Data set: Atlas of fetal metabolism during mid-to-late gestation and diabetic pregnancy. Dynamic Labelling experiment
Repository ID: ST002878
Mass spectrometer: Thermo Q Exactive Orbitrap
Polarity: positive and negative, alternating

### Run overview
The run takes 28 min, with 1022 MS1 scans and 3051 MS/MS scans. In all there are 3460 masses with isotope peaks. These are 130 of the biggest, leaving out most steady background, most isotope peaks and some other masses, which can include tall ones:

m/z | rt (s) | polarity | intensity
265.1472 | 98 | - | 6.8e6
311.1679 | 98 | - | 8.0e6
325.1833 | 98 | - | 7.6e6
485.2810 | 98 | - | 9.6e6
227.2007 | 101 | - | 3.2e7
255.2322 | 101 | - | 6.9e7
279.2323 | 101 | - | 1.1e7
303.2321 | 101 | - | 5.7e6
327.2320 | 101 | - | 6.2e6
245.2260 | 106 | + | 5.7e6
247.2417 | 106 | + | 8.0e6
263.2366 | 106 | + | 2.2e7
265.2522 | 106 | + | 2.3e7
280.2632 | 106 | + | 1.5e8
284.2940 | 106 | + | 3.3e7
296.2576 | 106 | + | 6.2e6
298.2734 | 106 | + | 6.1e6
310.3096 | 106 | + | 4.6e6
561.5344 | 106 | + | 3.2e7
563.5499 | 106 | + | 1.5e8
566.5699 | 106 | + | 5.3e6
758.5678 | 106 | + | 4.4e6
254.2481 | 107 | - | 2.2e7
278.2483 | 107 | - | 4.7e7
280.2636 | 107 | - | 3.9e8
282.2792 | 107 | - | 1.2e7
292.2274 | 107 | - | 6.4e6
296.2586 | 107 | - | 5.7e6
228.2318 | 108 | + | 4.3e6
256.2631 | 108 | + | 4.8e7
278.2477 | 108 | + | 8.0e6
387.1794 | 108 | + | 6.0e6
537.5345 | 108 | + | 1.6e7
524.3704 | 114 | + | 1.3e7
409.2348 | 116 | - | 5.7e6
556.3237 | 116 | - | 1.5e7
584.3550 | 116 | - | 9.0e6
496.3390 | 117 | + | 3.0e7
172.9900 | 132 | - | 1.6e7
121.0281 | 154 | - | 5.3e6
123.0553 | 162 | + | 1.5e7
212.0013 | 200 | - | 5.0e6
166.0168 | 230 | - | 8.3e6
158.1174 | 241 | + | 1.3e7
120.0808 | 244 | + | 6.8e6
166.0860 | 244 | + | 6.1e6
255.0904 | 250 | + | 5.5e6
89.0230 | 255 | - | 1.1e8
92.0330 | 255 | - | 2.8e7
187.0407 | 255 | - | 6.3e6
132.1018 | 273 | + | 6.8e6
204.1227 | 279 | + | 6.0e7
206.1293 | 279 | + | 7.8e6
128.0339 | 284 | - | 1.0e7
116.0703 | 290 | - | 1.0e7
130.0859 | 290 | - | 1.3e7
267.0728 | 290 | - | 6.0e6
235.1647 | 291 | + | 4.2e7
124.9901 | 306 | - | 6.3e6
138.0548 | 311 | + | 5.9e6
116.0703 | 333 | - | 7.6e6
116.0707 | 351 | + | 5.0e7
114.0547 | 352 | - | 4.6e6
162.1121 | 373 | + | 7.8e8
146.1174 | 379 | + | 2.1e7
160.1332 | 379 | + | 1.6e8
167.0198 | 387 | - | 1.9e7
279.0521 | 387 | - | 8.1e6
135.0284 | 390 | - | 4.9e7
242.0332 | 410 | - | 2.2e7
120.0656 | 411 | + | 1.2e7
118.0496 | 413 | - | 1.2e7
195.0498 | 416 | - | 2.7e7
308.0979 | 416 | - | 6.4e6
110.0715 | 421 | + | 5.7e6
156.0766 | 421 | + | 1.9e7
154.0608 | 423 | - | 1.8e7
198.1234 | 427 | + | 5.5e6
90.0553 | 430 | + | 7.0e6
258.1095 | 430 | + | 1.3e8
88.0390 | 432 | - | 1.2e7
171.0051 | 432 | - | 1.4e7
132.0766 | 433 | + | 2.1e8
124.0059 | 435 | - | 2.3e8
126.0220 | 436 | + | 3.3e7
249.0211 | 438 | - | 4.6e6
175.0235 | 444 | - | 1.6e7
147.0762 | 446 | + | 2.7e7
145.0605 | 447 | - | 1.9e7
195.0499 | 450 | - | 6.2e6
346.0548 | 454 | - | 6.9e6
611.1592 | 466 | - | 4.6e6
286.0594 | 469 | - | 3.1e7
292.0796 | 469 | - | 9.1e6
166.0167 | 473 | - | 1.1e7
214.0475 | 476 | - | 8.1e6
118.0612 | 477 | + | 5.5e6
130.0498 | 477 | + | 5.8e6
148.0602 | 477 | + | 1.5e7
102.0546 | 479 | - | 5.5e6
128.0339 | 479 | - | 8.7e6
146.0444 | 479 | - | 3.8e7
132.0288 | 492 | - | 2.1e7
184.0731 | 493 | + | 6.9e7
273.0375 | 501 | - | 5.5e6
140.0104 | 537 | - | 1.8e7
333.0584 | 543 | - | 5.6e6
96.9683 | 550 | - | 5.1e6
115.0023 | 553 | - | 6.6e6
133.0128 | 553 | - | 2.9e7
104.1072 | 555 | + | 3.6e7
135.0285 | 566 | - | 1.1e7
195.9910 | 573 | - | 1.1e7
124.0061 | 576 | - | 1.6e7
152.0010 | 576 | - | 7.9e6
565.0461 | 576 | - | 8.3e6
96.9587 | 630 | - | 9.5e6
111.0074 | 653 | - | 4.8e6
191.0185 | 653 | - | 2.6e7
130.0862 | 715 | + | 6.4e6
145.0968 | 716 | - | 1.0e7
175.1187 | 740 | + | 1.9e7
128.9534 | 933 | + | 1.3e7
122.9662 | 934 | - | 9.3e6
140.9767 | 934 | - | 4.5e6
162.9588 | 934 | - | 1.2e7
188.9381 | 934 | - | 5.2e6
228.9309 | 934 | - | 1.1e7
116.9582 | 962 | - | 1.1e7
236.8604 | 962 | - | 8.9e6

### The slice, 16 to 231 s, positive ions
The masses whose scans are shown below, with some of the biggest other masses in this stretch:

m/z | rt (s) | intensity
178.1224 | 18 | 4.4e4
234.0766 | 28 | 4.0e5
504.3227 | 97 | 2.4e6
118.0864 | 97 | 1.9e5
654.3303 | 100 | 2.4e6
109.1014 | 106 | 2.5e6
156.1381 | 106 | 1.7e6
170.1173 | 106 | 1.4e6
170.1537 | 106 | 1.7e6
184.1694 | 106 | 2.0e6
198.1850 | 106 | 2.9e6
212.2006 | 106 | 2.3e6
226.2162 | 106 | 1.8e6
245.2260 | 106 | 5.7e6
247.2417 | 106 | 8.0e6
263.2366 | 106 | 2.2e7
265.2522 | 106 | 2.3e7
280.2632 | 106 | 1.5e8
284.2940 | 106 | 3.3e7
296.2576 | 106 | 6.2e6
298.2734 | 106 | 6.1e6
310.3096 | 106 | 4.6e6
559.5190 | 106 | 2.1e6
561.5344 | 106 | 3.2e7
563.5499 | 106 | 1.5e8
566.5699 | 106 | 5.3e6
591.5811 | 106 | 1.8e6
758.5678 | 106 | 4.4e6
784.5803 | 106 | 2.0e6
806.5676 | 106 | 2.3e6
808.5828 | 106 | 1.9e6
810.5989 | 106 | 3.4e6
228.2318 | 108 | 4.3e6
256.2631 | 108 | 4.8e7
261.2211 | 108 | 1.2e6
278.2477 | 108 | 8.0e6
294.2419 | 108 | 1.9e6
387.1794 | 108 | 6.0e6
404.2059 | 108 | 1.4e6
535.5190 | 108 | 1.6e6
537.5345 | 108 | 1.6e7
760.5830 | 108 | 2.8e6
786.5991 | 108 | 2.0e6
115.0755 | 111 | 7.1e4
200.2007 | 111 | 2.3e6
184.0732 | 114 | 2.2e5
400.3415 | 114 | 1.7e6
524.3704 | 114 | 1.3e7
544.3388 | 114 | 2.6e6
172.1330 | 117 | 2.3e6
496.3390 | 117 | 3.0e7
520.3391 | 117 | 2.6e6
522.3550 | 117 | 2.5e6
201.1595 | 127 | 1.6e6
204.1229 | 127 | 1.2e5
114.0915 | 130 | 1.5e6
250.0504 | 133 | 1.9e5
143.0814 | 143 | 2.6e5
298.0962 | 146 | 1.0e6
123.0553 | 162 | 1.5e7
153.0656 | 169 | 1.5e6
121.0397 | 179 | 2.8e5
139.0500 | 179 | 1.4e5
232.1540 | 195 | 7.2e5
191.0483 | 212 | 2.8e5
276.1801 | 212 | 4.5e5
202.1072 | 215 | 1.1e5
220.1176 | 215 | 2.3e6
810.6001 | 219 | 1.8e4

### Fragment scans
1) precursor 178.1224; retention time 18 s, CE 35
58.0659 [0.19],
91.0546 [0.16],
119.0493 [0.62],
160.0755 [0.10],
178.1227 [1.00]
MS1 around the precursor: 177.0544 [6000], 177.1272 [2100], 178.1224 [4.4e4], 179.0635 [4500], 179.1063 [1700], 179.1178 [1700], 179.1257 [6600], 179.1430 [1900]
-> The ion is C11H16NO+. Class: Benzene and substituted derivatives.
Fragment ions: 58.0659 = C3H8N+ | 91.0546 = C7H7+ | 119.0493 = C8H7O+ | 178.1227 = C11H16NO+ (precursor)
Structure candidates for C11H16NO [M]+, most likely first: 34% (3-formylphenyl)methyl-trimethylazanium, C[N+](C)(C)Cc1cccc(C=O)c1 | 27% (2-formylphenyl)methyl-trimethylazanium, C[N+](C)(C)Cc1ccccc1C=O | 16% trimethyl(phenacyl)azanium, C[N+](C)(C)CC(=O)c1ccccc1 | 4% (4-formylphenyl)methyl-trimethylazanium, C[N+](C)(C)Cc1ccc(C=O)cc1 | 19% none of these

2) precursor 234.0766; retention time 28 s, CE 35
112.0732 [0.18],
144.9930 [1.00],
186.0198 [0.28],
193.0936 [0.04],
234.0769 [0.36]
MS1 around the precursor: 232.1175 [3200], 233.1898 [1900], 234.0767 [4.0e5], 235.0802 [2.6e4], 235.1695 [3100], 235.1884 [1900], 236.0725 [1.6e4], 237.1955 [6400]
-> The ion is C7H17NNaO4S+.
Fragment ions: 112.0732 = C4H11NNaO+ | 144.9930 = C3H6NaO3S+ | 234.0769 = C7H17NNaO4S+ (precursor)
Structure candidates for C7H17NO4S [M+Na]+, most likely first: 11% C[N+](C)(CCO)CCCS(=O)(=O)[O-] | 89% none of these

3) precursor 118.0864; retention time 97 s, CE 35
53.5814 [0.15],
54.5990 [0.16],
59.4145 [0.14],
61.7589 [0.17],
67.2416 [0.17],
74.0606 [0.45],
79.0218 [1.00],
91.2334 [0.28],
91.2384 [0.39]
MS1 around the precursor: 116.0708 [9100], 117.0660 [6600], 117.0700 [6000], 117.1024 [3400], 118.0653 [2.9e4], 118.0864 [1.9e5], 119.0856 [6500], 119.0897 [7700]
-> The ion is C5H12NO2+. A better scan would help confirm this. Some main peaks are unassigned, so the spectrum may be mixed.

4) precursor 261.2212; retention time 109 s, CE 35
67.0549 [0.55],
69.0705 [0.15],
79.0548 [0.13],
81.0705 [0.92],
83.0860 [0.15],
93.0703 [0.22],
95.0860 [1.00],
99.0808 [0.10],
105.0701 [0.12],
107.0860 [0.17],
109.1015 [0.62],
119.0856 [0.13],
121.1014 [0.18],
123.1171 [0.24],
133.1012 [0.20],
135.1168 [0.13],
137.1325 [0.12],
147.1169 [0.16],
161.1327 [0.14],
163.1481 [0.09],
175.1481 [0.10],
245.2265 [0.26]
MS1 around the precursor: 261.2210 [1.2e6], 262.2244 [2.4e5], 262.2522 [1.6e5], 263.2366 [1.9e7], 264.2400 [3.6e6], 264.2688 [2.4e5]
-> The ion is C18H29O+.
Fragment ions: 67.0549 = C5H7+ | 69.0705 = C5H9+ | 79.0548 = C6H7+ | 81.0705 = C6H9+ | 83.0860 = C6H11+ | 93.0703 = C7H9+ | 95.0860 = C7H11+ | 99.0808 = C6H11O+ | 105.0701 = C8H9+ | 107.0860 = C8H11+ | 109.1015 = C8H13+ | 119.0856 = C9H11+ | 121.1014 = C9H13+ | 123.1171 = C9H15+ | 133.1012 = C10H13+ | 135.1168 = C10H15+ | 137.1325 = C10H17+ | 147.1169 = C11H15+ | 161.1327 = C12H17+ | 163.1481 = C12H19+ | 175.1481 = C13H19+

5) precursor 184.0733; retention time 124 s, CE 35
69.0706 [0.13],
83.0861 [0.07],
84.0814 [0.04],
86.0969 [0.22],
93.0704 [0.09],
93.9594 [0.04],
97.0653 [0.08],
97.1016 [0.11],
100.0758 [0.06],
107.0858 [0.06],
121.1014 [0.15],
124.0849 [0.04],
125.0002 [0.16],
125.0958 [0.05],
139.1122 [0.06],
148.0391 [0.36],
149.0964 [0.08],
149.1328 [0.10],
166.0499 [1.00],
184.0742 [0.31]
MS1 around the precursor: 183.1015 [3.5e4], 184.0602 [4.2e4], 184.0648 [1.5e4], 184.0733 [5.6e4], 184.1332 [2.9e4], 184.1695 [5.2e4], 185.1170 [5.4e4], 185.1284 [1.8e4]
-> The ion is C5H15NO4P+. A better scan would help confirm this. Some main peaks are unassigned, so the spectrum may be mixed. The spectrum may be mixed.

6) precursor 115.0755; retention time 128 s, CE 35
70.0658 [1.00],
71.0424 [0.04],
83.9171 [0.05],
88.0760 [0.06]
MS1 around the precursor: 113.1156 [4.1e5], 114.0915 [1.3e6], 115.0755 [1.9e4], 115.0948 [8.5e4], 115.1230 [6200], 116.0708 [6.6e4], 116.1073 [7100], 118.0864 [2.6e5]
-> By mass alone: 70.0658 C4H8N+. Possible markers: 70.0658 (proline immonium). The spectrum may be mixed.

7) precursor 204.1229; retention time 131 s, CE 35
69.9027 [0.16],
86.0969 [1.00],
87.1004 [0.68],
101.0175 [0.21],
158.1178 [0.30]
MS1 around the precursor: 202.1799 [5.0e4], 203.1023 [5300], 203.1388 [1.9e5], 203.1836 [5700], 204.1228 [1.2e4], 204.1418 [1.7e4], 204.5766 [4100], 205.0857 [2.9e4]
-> The ion is C9H18NO4+.
Fragment ions: 86.0969 = C5H12N+ | 158.1178 = C8H16NO2+

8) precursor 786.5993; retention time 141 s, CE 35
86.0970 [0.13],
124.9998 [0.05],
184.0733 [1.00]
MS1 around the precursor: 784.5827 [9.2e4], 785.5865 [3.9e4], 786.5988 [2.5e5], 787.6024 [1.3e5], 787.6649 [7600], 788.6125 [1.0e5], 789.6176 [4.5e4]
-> phosphatidylcholine; PC 36:2; C44H84NO8P; [M+H]+.
Fragment ions: 86.0970 = C5H12N+ | 124.9998 = C2H6O4P+ | 184.0733 = C5H15NO4P+

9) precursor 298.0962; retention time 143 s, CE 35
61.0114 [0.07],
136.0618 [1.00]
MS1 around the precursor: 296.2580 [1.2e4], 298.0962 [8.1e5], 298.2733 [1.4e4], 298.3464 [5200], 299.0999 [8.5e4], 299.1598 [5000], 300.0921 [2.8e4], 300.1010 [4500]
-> Putatively 5'-methylthioadenosine (C11H15N5O3S, [M+H]+): C1(CSC)OC(n2cnc3c(N)ncnc32)C(O)C1O. Compound class: Nucleosides, nucleotides, and analogues / 5-deoxyribonucleosides.
Fragment ions: 61.0114 = C2H5S+ | 136.0618 = C5H6N5+ protonated adenine

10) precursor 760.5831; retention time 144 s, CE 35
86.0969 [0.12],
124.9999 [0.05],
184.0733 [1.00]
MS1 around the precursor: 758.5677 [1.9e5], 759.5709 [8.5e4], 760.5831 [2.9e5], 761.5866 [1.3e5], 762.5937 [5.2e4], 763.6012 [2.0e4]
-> PC 34:1, C42H82NO8P, [M+H]+; phosphatidylcholine by its class-specific fragments.
Fragment ions: 86.0969 = C5H12N+ | 124.9999 = C2H6O4P+ | 184.0733 = C5H15NO4P+

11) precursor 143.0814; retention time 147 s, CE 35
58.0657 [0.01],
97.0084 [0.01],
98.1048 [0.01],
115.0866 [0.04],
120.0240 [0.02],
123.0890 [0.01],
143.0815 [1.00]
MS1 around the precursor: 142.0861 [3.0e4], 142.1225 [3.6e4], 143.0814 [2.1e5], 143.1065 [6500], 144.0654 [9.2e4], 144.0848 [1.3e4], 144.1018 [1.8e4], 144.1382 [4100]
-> The ion is C6H11N2O2+.
Fragment ions: 58.0657 = C3H8N+ | 115.0866 = C5H11N2O+ | 143.0815 = C6H11N2O2+ (precursor)
Structure candidates for C6H10N2O2 [M+H]+, most likely first: 38% 1,6-dimethylpiperazine-2,5-dione, CC1C(=O)NCC(=O)N1C | 16% Cyclo(-Ala-Ala), CC1NC(=O)C(C)NC1=O | 7% 4-ethyl-3-hydroxy-2-methyl-1H-pyrazol-5-one, CCc1c(O)n(C)[nH]c1=O | 39% none of these

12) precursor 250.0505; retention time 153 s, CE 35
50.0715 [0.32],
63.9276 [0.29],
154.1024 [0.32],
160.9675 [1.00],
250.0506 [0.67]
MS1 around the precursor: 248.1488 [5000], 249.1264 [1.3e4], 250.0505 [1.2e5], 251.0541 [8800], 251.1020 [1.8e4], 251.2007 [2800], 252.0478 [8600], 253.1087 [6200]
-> The ion is C7H17KNO4S+. This ion alone may not settle the call.
Fragment ions: 160.9675 = C3H6KO3S+ | 250.0506 = C7H17KNO4S+ (precursor)

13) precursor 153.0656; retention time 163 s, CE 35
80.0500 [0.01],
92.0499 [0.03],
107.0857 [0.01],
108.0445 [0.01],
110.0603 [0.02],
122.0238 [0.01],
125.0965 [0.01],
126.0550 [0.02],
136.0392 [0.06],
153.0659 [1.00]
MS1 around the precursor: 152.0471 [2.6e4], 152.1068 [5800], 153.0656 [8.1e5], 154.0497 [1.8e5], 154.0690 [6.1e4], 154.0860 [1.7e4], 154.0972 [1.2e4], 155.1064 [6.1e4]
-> [M+H]+ of C7H8N2O2: N1-Methyl-2-pyridone-5-carboxamide, Cn1cc(C(N)=O)ccc1=O. Class: Pyridines and derivatives.
Fragment ions: 80.0500 = C5H6N+ | 92.0499 = C6H6N+ | 108.0445 = C6H6NO+ | 110.0603 = C6H8NO+ | 122.0238 = C6H4NO2+ | 126.0550 = C6H8NO2+ | 136.0392 = C7H6NO2+ | 153.0659 = C7H9N2O2+ (precursor)
Structure candidates for C7H8N2O2 [M+H]+, most likely first: 94% N1-Methyl-2-pyridone-5-carboxamide, Cn1cc(C(N)=O)ccc1=O | 6% none of these

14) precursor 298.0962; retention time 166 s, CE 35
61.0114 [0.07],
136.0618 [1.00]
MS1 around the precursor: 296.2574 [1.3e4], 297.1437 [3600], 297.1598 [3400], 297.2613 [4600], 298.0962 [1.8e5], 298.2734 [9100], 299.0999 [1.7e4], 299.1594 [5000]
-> Putatively 5'-methylthioadenosine (C11H15N5O3S, [M+H]+): CSCC1OC(n2cnc3c(N)ncnc32)C(O)C1O.
Fragment ions: 61.0114 = C2H5S+ | 136.0618 = C5H6N5+ protonated adenine

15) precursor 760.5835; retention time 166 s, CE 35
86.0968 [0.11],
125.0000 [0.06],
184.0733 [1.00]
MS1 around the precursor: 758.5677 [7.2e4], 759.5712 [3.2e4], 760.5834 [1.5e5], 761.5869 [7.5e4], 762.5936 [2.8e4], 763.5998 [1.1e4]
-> phosphatidylcholine; PC 34:1; C42H82NO8P; [M+H]+.
Fragment ions: 86.0968 = C5H12N+ | 125.0000 = C2H6O4P+ | 184.0733 = C5H15NO4P+

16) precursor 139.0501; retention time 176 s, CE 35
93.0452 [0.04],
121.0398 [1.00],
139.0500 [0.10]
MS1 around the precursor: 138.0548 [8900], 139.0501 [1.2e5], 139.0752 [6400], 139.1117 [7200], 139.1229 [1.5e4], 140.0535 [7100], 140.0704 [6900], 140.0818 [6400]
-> [M+H]+ of C6H6N2O2; best candidate, uncertain: Urocanic acid, O=C(O)C=Cc1cnc[nH]1.
Fragment ions: 93.0452 = C5H5N2+ | 121.0398 = C6H5N2O+ | 139.0500 = C6H7N2O2+ (precursor)
Structure candidates for C6H6N2O2 [M+H]+, most likely first: 55% Urocanic acid, O=C(O)C=Cc1cnc[nH]1 | 4% 2-aminonicotinic acid, Nc1ncccc1C(=O)O | 41% none of these

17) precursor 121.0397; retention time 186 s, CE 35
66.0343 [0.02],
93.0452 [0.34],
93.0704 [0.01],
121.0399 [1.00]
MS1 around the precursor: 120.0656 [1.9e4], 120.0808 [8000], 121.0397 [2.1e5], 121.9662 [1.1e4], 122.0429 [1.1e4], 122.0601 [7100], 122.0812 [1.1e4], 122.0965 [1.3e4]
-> Comes out with scan 16, and the two masses fit one molecule, C6H6N2O2, as [M+H]+ there and [M+H-H2O]+ here. So this ion is probably C6H5N2O+.
Fragment ions: 66.0343 = C4H4N+ | 93.0452 = C5H5N2+ | 121.0399 = C6H5N2O+ (precursor)

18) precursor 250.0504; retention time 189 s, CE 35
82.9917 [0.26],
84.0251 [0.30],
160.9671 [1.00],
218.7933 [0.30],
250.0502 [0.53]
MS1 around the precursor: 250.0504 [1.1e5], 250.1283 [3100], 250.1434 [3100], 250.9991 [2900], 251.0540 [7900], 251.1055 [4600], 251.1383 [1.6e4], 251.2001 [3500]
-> The ion is C7H17KNO4S+. This ion alone may not settle the call.
Fragment ions: 160.9671 = C3H6KO3S+ | 250.0502 = C7H17KNO4S+ (precursor)

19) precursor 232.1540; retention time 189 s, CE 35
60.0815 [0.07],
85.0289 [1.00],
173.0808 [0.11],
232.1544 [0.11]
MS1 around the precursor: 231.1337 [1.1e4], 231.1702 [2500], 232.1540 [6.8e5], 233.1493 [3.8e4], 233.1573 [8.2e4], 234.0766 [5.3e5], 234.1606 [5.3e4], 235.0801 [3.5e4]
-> Lipid CAR 4:0 (C11H22NO4, [M]+), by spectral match. Class: acylcarnitine.
Fragment ions: 60.0815 = C3H10N+ | 85.0289 = C4H5O2+ | 173.0808 = C8H13O4+ | 232.1544 = C11H22NO4+ (precursor)

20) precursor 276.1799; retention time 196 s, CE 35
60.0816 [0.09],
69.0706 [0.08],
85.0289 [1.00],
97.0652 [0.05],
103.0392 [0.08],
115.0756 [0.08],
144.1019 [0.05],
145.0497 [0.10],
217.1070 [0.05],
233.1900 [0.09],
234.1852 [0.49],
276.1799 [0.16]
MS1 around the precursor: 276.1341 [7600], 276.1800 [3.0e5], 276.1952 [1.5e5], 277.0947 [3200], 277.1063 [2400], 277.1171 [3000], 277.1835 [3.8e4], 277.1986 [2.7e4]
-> CAR 6:0;O, C13H25NO5, [M+H]+; acylcarnitine by its class-specific fragments.
Fragment ions: 60.0816 = C3H10N+ | 69.0706 = C5H9+ | 85.0289 = C4H5O2+ | 97.0652 = C6H9O+ | 103.0392 = C4H7O3+ | 115.0756 = C6H11O2+ | 144.1019 = C7H14NO2+ | 145.0497 = C6H9O4+ | 217.1070 = C10H17O5+ | 276.1799 = C13H26NO5+ (precursor)

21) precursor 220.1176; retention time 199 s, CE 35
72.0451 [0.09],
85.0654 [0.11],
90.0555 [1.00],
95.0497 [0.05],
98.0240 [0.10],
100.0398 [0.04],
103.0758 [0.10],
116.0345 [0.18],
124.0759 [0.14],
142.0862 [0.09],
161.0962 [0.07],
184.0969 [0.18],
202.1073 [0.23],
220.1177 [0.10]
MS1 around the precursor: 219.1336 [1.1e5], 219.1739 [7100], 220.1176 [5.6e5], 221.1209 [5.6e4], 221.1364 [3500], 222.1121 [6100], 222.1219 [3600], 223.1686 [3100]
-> [M+H]+, C9H17NO5, CC(C)(CO)C(O)C(=O)NCCC(=O)O, pantothenic acid [level 2].
Fragment ions: 72.0451 = C3H6NO+ | 85.0654 = C5H9O+ | 90.0555 = C3H8NO2+ | 95.0497 = C6H7O+ | 98.0240 = C4H4NO2+ | 100.0398 = C4H6NO2+ | 103.0758 = C5H11O2+ (*C(O)C(C)(C)CO) | 116.0345 = C4H6NO3+ (*C(=O)NCCC(=O)O) | 124.0759 = C7H10NO+ | 142.0862 = C7H12NO2+ | 184.0969 = C9H14NO3+ | 202.1073 = C9H16NO4+ | 220.1177 = C9H18NO5+ (precursor)

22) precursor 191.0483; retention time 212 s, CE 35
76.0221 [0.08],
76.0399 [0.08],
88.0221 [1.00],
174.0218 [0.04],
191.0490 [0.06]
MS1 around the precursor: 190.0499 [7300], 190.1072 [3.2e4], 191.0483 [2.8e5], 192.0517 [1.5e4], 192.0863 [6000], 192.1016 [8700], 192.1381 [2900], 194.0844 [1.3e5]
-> C6H11N2O3S+; most likely C6H10N2O3S as [M+H]+. No structure assigned. Class: Carboxylic acids and derivatives.
Fragment ions: 76.0221 = C2H6NS+ | 76.0399 = C2H6NO2+ | 88.0221 = C3H6NS+ | 174.0218 = C6H8NO3S+ | 191.0490 = C6H11N2O3S+ (precursor)
Structure candidates for C6H10N2O3S [M+H]+, most likely first: 19% 2-[[(4R)-1,3-thiazolidine-4-carbonyl]amino]acetic acid, O=C(O)CNC(=O)C1CSCN1 (in silico) | 81% none of these

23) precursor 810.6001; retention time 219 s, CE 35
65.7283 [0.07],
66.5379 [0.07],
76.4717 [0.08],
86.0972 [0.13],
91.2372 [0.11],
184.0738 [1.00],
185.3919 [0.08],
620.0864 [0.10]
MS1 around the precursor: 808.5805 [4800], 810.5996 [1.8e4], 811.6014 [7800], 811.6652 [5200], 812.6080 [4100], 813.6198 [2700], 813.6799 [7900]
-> C46H85NO8P+; most likely C46H84NO8P as [M+H]+. No structure assigned. Class: Glycerophospholipids.
Fragment ions: 86.0972 = C5H12N+ | 184.0738 = C5H15NO4P+

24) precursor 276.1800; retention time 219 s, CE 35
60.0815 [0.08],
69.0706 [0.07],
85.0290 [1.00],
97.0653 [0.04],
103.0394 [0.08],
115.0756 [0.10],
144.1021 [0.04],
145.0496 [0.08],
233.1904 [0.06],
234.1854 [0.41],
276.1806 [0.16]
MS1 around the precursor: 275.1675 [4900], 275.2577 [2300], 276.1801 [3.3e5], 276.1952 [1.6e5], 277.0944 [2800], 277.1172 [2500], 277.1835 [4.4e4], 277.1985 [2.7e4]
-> Level 3: CAR 6:0;O | C13H25NO5 | [M+H]+.
Fragment ions: 60.0815 = C3H10N+ | 69.0706 = C5H9+ | 85.0290 = C4H5O2+ | 97.0653 = C6H9O+ | 103.0394 = C4H7O3+ | 115.0756 = C6H11O2+ | 144.1021 = C7H14NO2+ | 145.0496 = C6H9O4+ | 276.1806 = C13H26NO5+ (precursor)

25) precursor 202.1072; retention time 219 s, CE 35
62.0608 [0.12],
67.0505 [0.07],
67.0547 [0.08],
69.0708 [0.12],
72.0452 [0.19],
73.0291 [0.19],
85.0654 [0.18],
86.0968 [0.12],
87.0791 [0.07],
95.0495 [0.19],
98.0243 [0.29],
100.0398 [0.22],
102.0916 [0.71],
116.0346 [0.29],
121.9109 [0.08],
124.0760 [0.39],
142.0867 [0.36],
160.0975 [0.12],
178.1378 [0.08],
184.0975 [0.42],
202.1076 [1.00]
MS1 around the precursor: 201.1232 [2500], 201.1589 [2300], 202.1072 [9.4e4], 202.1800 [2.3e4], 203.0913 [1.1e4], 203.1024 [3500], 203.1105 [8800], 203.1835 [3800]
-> This mass peaks at the same time as that of scan 21, and the two masses fit one molecule, C9H17NO5, as [M+H]+ there and [M+H-H2O]+ here. That would make the ion C9H16NO4+.
Fragment ions: 62.0608 = C2H8NO+ | 67.0547 = C5H7+ | 69.0708 = C5H9+ | 72.0452 = C3H6NO+ | 73.0291 = C3H5O2+ | 85.0654 = C5H9O+ | 86.0968 = C5H12N+ | 95.0495 = C6H7O+ | 98.0243 = C4H4NO2+ | 100.0398 = C4H6NO2+ | 102.0916 = C5H12NO+ | 116.0346 = C4H6NO3+ | 124.0760 = C7H10NO+ | 142.0867 = C7H12NO2+ | 160.0975 = C7H14NO3+ | 184.0975 = C9H14NO3+ | 202.1076 = C9H16NO4+ (precursor)

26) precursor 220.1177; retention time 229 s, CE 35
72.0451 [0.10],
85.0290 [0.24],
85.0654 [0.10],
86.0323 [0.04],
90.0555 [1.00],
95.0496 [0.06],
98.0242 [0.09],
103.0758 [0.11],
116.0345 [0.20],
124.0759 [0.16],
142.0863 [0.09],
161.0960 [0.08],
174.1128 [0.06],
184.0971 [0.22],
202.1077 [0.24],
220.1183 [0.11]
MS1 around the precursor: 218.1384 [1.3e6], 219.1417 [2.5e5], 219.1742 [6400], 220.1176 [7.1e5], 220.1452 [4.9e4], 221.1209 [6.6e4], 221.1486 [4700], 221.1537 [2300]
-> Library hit: pantothenic acid; C9H17NO5; [M+H]+; C(O)(C(=O)NCCC(=O)O)C(C)(C)CO. (Organooxygen compounds).
Fragment ions: 72.0451 = C3H6NO+ | 85.0654 = C5H9O+ | 90.0555 = C3H8NO2+ | 95.0496 = C6H7O+ | 98.0242 = C4H4NO2+ | 103.0758 = C5H11O2+ (*C(O)C(C)(C)CO) | 116.0345 = C4H6NO3+ (*C(=O)NCCC(=O)O) | 124.0759 = C7H10NO+ | 142.0863 = C7H12NO2+ | 174.1128 = C8H16NO3+ | 184.0971 = C9H14NO3+ | 202.1077 = C9H16NO4+ | 220.1183 = C9H18NO5+ (precursor)

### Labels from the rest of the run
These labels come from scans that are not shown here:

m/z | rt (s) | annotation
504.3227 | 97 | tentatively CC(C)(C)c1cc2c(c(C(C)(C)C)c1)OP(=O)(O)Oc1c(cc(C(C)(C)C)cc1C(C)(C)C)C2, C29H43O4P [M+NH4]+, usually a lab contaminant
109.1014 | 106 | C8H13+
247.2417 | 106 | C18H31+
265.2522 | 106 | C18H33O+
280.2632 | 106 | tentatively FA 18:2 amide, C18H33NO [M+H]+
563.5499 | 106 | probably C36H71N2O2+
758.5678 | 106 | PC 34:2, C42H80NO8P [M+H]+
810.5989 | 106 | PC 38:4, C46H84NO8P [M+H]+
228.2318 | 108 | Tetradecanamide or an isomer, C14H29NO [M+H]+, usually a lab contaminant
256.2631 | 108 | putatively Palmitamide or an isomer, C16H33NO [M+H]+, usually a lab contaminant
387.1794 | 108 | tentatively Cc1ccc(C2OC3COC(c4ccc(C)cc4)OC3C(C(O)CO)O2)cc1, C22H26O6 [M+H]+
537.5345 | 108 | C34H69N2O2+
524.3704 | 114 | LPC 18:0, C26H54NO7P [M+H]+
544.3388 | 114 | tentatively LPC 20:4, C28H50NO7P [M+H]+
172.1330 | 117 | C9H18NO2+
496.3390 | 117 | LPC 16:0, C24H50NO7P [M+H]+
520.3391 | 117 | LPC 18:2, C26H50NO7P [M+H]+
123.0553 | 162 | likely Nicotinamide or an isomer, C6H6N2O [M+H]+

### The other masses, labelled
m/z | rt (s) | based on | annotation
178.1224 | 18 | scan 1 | C11H16NO+
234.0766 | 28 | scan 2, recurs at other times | C7H17NNaO4S+ (perhaps background, or a peak's tail)
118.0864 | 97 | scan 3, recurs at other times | probably C5H12NO2+ (the spectrum may be mixed) (perhaps background, or a peak's tail)
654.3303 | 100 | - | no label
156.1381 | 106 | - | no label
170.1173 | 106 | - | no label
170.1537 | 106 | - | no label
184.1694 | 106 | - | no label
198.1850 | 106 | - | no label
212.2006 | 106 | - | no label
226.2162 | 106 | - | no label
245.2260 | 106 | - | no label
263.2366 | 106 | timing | probably [M+H-NH3]+ of the molecule that gives 280.2632 (tentatively FA 18:2 amide)
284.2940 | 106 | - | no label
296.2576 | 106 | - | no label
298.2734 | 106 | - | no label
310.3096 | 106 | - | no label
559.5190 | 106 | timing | probably [2M+H]+ of the molecule that gives 280.2632 (tentatively FA 18:2 amide)
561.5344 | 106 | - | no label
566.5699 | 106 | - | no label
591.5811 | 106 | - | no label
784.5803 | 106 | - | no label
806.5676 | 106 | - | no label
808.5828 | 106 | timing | probably [M+Na]+ of the molecule that gives 786.5991 (PC 36:2)
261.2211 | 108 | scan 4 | C18H29O+
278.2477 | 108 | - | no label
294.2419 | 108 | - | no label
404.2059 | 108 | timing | probably [M+NH4]+ of the molecule that gives 387.1794 (C22H26O6)
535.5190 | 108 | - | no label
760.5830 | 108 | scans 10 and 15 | PC 34:1, C42H82NO8P [M+H]+
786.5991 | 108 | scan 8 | PC 36:2, C44H84NO8P [M+H]+
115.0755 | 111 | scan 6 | no label
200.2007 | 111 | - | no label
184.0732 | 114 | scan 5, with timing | C5H15NO4P+, probably an in-source fragment of the molecule that gives 760.5830 (PC 34:1)
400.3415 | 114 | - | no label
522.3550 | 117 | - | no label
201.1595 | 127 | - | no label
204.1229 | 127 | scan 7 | C9H18NO4+
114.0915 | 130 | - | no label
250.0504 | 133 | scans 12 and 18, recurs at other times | probably C7H17KNO4S+ (perhaps background, or a peak's tail)
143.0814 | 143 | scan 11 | C6H11N2O2+
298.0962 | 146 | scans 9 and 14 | putatively 5'-methylthioadenosine, C11H15N5O3S [M+H]+
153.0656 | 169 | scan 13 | N1-Methyl-2-pyridone-5-carboxamide, C7H8N2O2 [M+H]+
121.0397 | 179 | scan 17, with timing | probably [M+H-H2O]+ of the molecule that gives 139.0500 (tentatively Urocanic acid)
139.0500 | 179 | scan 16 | tentatively Urocanic acid, C6H6N2O2 [M+H]+
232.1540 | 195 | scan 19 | putatively CAR 4:0, C11H22NO4 [M]+
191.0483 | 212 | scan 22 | probably C6H10N2O3S [M+H]+
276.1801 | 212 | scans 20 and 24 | CAR 6:0;O, C13H25NO5 [M+H]+
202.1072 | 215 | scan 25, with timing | probably [M+H-H2O]+ of the molecule that gives 220.1176 (putatively pantothenic acid)
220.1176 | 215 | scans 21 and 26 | putatively pantothenic acid, C9H17NO5 [M+H]+
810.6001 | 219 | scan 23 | probably C46H84NO8P [M+H]+

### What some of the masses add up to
- At 106 s, 3 masses probably come from one molecule, tentatively FA 18:2 amide (C18H33NO): 280.2632 [M+H]+, 559.5190 [2M+H]+ and 263.2366 [M+H-NH3]+.
- At 108 s, 2 masses probably come from one molecule, PC 34:1 (C42H82NO8P): 760.5830 [M+H]+ and 184.0732 fragment.
- At 108 s, 2 masses probably come from one molecule, PC 36:2 (C44H84NO8P): 786.5991 [M+H]+ and 808.5828 [M+Na]+.
- At 108 s, 2 masses probably come from one molecule, tentatively Cc1ccc(C2OC3COC(c4ccc(C)cc4)OC3C(C(O)CO)O2)cc1 (C22H26O6): 387.1794 [M+H]+ and 404.2059 [M+NH4]+.
- At 179 s, 2 masses probably come from one molecule, tentatively Urocanic acid (C6H6N2O2): 139.0500 [M+H]+ and 121.0397 [M+H-H2O]+.
- At 215 s, 2 masses probably come from one molecule, putatively pantothenic acid (C9H17NO5): 220.1176 [M+H]+ and 202.1072 [M+H-H2O]+.